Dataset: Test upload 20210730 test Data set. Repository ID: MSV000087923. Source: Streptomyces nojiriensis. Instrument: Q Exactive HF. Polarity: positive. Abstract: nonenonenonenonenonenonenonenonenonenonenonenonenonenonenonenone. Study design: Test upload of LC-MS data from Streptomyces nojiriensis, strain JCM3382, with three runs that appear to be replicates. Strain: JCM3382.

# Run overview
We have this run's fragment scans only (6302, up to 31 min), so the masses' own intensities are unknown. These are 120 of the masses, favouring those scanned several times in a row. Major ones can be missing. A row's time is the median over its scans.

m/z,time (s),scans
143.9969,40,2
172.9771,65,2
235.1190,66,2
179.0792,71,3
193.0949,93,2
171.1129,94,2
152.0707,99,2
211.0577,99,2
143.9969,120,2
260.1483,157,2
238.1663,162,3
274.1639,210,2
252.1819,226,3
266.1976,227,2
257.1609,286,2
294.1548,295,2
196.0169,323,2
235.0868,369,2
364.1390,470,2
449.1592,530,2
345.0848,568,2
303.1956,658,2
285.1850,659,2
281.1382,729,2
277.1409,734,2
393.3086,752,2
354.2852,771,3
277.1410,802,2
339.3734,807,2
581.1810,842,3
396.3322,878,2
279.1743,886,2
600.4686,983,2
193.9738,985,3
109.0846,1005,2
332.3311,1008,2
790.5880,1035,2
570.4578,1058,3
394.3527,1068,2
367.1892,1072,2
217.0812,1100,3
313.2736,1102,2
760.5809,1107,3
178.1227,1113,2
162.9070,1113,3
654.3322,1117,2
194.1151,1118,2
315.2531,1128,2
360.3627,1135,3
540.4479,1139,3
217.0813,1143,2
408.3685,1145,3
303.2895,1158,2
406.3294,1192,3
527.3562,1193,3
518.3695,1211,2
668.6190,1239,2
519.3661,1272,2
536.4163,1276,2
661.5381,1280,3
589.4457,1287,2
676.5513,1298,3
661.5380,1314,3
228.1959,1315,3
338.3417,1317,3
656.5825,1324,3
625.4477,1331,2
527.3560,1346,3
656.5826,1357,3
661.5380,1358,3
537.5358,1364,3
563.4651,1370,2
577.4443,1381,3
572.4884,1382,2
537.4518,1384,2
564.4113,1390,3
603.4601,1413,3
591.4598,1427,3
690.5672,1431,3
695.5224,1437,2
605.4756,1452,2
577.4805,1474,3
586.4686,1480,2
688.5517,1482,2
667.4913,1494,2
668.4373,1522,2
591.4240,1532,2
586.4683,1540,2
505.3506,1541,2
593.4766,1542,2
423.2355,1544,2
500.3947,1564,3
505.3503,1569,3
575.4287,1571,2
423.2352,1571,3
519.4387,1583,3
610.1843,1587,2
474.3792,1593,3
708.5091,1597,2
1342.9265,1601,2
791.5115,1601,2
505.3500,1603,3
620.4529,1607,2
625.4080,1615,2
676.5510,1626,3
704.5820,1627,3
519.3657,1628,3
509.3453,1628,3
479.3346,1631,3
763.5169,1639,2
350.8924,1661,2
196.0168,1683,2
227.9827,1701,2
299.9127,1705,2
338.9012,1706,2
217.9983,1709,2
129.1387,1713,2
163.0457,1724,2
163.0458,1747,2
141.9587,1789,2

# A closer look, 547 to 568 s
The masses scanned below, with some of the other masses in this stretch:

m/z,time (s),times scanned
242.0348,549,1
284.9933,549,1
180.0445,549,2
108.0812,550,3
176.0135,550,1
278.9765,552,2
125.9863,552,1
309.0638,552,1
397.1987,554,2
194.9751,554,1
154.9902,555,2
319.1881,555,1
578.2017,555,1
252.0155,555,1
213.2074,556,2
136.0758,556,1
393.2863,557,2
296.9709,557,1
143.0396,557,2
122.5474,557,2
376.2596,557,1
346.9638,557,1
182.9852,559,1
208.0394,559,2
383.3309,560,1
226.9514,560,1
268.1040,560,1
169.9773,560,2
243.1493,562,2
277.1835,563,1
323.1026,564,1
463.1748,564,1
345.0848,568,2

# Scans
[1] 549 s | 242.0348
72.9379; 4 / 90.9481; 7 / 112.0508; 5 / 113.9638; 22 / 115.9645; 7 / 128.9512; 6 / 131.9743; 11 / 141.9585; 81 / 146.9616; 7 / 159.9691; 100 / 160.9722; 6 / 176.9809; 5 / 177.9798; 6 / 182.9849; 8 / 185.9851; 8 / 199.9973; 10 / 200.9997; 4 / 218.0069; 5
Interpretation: Reads as inorganic or metal-containing ion.

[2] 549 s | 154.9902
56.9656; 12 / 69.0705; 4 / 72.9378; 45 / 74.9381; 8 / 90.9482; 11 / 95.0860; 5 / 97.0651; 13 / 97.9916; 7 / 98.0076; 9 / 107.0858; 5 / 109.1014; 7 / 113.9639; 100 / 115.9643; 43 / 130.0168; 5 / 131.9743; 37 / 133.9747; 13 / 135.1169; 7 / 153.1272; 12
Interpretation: Reads as inorganic or metal-containing ion.

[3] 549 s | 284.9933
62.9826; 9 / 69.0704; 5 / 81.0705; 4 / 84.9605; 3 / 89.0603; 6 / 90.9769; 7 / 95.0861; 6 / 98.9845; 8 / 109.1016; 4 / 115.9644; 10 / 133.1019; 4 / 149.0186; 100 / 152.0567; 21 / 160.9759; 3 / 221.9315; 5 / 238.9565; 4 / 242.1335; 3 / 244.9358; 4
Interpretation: No confident match or formula.

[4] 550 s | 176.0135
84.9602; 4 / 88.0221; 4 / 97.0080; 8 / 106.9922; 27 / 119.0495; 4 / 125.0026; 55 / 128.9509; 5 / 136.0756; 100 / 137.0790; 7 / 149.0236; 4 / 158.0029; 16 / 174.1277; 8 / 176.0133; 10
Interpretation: Mass differences fit H2O to 158.0029.

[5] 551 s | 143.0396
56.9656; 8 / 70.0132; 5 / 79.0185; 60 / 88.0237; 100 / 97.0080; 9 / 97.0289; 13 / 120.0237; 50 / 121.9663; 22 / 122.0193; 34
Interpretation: No confident match or formula.

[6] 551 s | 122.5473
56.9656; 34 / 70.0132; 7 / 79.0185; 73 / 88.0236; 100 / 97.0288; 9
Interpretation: Unknown.

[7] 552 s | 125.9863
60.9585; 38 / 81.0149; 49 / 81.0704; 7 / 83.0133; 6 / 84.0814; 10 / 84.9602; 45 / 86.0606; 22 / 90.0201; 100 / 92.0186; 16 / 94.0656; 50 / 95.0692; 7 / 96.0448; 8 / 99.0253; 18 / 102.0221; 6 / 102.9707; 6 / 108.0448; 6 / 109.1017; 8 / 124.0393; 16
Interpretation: Unassigned.

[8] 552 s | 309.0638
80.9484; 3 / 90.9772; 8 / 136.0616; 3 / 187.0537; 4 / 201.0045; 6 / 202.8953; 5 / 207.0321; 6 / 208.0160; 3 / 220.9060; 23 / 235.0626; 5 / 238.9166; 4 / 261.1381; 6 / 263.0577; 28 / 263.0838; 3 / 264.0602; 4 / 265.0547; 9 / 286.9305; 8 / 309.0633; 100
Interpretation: Ion formula probably C14H14ClN2O4+.

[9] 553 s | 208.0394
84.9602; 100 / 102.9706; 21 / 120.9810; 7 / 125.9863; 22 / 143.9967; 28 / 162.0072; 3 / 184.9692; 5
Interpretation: Probably not a sample metabolite as such: calcium adduct ion, CaC7H10N3O2+.

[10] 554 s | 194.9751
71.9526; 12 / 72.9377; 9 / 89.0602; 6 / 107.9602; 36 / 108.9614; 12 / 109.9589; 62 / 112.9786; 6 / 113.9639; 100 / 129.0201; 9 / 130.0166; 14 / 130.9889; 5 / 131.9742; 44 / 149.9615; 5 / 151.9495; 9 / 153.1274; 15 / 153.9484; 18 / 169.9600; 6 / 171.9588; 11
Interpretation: Reads as inorganic or metal-containing ion.

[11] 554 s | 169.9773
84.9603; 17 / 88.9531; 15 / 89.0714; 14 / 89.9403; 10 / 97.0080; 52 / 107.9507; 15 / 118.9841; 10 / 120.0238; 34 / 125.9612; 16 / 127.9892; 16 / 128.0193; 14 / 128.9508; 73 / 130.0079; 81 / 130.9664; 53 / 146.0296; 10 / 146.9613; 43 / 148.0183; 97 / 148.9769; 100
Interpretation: Probably not a sample metabolite as such: iron adduct ion, FeC4H6N2O2+.

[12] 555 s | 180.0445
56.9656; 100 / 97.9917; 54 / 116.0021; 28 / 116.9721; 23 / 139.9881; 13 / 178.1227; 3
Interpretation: Probably not a sample metabolite as such: calcium adduct ion, CaC6H10N3O+.

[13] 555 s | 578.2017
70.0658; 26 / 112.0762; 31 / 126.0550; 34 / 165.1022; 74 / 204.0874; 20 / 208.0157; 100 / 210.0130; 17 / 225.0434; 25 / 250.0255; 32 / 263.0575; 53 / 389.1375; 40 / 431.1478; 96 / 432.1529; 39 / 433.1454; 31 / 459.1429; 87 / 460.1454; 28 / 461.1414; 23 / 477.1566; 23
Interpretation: Small ions: 165.1022 C9H13N2O+, 126.0550 C6H8NO2+, 112.0762 C6H10NO+.

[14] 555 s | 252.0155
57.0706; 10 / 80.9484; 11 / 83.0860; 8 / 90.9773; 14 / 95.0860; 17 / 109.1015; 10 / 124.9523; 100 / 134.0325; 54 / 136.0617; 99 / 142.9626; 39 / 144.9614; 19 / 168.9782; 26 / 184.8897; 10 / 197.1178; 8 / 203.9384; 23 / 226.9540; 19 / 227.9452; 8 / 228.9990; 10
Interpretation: Unknown.

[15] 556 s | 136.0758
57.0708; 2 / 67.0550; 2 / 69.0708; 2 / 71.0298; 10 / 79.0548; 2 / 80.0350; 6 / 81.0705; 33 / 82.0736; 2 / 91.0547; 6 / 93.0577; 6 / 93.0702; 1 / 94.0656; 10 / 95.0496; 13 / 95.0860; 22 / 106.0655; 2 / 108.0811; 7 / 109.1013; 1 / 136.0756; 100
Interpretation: Ion formula C8H10NO+; adduct and structure open.
Assigned peaks: 67.0550: C5H7+ (C3H3NO lost) | 69.0708: C5H9+ (C3HNO lost) | 79.0548: C6H7+ (C2H3NO lost) | 81.0705: C6H9+ (C2HNO lost) | 91.0547: C7H7+ (CH3NO lost) | 93.0577: C6H7N+• | 93.0702: C7H9+ (HNCO lost) | 94.0656: C6H8N+ (C2H2O lost) | 95.0496: C6H7O+ (C2H3N lost) | 106.0655: C7H8N+ (CH2O lost) | 108.0811: C7H10N+ (CO lost) | 136.0756: precursor

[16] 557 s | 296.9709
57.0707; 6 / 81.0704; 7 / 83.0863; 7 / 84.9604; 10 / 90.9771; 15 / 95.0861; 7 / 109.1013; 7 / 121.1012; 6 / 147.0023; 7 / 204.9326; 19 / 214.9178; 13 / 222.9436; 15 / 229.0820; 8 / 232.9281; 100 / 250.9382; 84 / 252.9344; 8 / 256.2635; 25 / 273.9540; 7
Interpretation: Small ions: 95.0861 C7H11+, 81.0704 C6H9+.

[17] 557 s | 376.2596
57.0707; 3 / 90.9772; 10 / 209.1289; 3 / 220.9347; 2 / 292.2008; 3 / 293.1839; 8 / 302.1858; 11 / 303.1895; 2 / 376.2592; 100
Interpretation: Ion formula probably C21H34N3O3+. The call may need more than this one scan.

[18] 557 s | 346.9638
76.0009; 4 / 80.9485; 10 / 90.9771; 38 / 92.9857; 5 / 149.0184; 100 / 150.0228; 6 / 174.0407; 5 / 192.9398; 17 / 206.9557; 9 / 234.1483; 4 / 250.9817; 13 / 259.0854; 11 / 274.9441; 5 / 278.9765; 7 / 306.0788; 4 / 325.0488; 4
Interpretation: Reads as inorganic or metal-containing ion.

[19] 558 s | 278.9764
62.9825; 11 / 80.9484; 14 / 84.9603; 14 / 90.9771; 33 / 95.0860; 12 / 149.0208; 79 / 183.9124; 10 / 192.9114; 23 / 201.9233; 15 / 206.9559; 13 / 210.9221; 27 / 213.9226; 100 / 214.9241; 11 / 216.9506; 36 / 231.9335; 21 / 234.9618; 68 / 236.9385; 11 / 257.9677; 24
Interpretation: Reads as inorganic or metal-containing ion.

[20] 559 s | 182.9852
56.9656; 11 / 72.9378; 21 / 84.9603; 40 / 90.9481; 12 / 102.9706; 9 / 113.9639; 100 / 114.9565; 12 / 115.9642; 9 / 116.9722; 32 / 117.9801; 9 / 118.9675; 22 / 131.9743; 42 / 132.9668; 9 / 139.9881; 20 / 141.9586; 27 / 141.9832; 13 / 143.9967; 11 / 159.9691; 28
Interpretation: Reads as inorganic or metal-containing ion.

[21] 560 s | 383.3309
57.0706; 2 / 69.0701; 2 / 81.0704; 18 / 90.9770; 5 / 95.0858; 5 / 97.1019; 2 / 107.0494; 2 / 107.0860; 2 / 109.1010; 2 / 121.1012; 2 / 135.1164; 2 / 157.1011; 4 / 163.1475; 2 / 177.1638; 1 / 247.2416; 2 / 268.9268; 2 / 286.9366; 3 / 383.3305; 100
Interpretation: Likely formula C27H42O ([M+H]+, ion C27H43O+).
Candidates for C27H42O [M+H]+, with the chance of each: 3,5-cholestadien-7-one, CC(C)CCCC(C)C1CCC2C3C(=O)C=C4C=CCCC4(C)C3CCC12C (0.42) | CC(C)CCCC(C)C1CCC2C3=CC=C4CC(=O)CCC4(C)C3CCC21C (0.17) | CC(C)CCCC(C)C1CCC2C3C(C=O)=C4C=CCCC4(C)C3CCC12C (0.10) | CC(C)CCCC(C)C1CCC2C3CC(=O)C4=CC=CCC4(C)C3CCC12C (0.06) | not listed (0.25)
Assigned peaks: 57.0706: C4H9+ | 69.0701: C5H9+ | 81.0704: C6H9+ | 95.0858: C7H11+ | 97.1019: C7H13+ | 107.0494: C7H7O+ | 107.0860: C8H11+ | 109.1010: C8H13+ | 121.1012: C9H13+ | 135.1164: C10H15+ | 157.1011: C12H13+ | 163.1475: C12H19+ | 177.1638: C13H21+ | 247.2416: C18H31+ (C9H12O lost) | 383.3305: precursor

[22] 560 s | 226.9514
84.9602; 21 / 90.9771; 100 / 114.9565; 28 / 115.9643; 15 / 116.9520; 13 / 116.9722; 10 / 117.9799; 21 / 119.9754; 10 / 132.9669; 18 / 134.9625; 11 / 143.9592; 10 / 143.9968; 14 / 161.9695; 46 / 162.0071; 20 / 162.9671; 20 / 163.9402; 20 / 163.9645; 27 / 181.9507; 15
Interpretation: Reads as salt cluster ion.

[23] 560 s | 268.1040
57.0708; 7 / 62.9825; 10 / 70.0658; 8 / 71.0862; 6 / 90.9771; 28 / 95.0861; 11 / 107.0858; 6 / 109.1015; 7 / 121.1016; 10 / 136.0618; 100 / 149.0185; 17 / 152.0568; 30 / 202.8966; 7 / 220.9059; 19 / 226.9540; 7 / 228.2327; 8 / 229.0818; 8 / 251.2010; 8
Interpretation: Likely formula C10H13N5O4 ([M+H]+, ion C10H14N5O4+).
Assigned peaks: 57.0708: C4H9+ | 70.0658: C4H8N+ (C6H6N4O4 lost) | 71.0862: C5H11+ (C5H3N5O4 lost) | 95.0861: C7H11+ (C3H3N5O4 lost) | 136.0618: C5H6N5+ (C5H8O4 lost) | 152.0568: C5H6N5O+ (C5H8O3 lost)

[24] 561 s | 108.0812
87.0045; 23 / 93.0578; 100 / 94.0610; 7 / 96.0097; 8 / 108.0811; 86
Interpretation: Tentatively N-Methylaniline, CNc1ccccc1 (C7H9N, [M+H]+).
Candidates for C7H9N [M+H]+, with the chance of each: N-Methylaniline, CNc1ccccc1 (0.58) | not listed (0.42)
Assigned peaks: 93.0578: C6H7N+• | 108.0811: precursor

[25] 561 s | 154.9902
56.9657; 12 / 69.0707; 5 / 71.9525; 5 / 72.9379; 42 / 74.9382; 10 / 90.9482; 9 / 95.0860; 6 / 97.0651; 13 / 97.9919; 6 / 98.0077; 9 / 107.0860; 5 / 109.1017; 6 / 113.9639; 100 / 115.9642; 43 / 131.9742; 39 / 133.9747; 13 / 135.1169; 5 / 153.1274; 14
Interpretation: Reads as inorganic or metal-containing ion.

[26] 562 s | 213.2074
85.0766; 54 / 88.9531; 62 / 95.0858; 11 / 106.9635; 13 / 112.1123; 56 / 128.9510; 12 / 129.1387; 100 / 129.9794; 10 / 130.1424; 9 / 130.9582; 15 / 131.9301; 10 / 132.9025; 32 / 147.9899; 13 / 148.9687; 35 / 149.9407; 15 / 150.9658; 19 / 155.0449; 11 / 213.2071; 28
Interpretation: Ion formula probably C11H25N4+. The call may need more than this one scan.

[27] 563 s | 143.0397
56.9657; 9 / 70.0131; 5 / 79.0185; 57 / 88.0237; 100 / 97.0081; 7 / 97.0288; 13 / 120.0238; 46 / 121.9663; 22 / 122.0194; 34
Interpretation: No annotation.

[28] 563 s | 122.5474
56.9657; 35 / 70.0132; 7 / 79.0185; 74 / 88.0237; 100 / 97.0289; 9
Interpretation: No annotation.

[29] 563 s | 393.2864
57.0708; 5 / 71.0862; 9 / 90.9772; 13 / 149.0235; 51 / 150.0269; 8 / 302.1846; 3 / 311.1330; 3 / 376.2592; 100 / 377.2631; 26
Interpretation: Ion formula probably C21H37N4O3+.

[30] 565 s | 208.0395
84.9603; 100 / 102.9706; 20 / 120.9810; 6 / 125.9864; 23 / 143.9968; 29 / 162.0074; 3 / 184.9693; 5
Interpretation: Probably not a sample metabolite as such: calcium adduct ion, CaC7H10N3O2+.

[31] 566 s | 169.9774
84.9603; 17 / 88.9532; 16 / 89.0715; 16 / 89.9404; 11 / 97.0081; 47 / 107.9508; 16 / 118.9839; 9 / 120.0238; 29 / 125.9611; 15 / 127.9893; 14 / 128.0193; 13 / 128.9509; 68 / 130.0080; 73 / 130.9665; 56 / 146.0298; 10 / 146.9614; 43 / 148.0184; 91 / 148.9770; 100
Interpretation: Probably not a sample metabolite as such: iron adduct ion, FeC4H6N2O2+.

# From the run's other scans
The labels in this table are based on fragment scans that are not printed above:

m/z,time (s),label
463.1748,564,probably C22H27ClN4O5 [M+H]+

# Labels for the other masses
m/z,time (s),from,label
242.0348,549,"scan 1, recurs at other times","probably an inorganic or metal-containing ion (perhaps background, or a peak's tail)"
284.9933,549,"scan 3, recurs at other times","not assigned (perhaps background, or a peak's tail)"
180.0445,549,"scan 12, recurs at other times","probably a calcium adduct ion (perhaps background, or a peak's tail)"
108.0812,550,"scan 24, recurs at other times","tentatively N-Methylaniline, C7H9N [M+H]+ (perhaps background, or a peak's tail)"
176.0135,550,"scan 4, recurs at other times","not assigned (perhaps background, or a peak's tail)"
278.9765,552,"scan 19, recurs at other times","probably an inorganic or metal-containing ion (perhaps background, or a peak's tail)"
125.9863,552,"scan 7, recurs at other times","not assigned (perhaps background, or a peak's tail)"
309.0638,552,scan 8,tentatively C14H14ClN2O4+
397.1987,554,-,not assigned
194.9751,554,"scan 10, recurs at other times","probably an inorganic or metal-containing ion (perhaps background, or a peak's tail)"
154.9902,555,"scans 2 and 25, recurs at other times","probably an inorganic or metal-containing ion (perhaps background, or a peak's tail)"
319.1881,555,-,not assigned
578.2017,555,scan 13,not assigned
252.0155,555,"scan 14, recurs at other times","not assigned (perhaps background, or a peak's tail)"
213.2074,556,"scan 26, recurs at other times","tentatively C11H25N4+ (perhaps background, or a peak's tail)"
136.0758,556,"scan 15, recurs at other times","C8H10NO+ (perhaps background, or a peak's tail)"
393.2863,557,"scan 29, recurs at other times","tentatively C21H37N4O3+ (perhaps background, or a peak's tail)"
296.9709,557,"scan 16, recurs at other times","not assigned (perhaps background, or a peak's tail)"
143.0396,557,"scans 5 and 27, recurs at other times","not assigned (perhaps background, or a peak's tail)"
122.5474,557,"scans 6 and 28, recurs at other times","not assigned (perhaps background, or a peak's tail)"
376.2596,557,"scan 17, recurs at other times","tentatively C21H34N3O3+ (perhaps background, or a peak's tail)"
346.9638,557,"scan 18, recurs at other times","probably an inorganic or metal-containing ion (perhaps background, or a peak's tail)"
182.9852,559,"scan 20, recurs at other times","probably an inorganic or metal-containing ion (perhaps background, or a peak's tail)"
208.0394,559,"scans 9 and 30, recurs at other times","probably a calcium adduct ion (perhaps background, or a peak's tail)"
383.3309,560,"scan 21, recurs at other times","probably C27H42O [M+H]+ (perhaps background, or a peak's tail)"
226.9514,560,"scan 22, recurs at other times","probably a salt cluster ion (perhaps background, or a peak's tail)"
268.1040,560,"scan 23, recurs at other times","probably C10H13N5O4 [M+H]+ (perhaps background, or a peak's tail)"
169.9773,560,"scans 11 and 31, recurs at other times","probably an iron adduct ion (perhaps background, or a peak's tail)"
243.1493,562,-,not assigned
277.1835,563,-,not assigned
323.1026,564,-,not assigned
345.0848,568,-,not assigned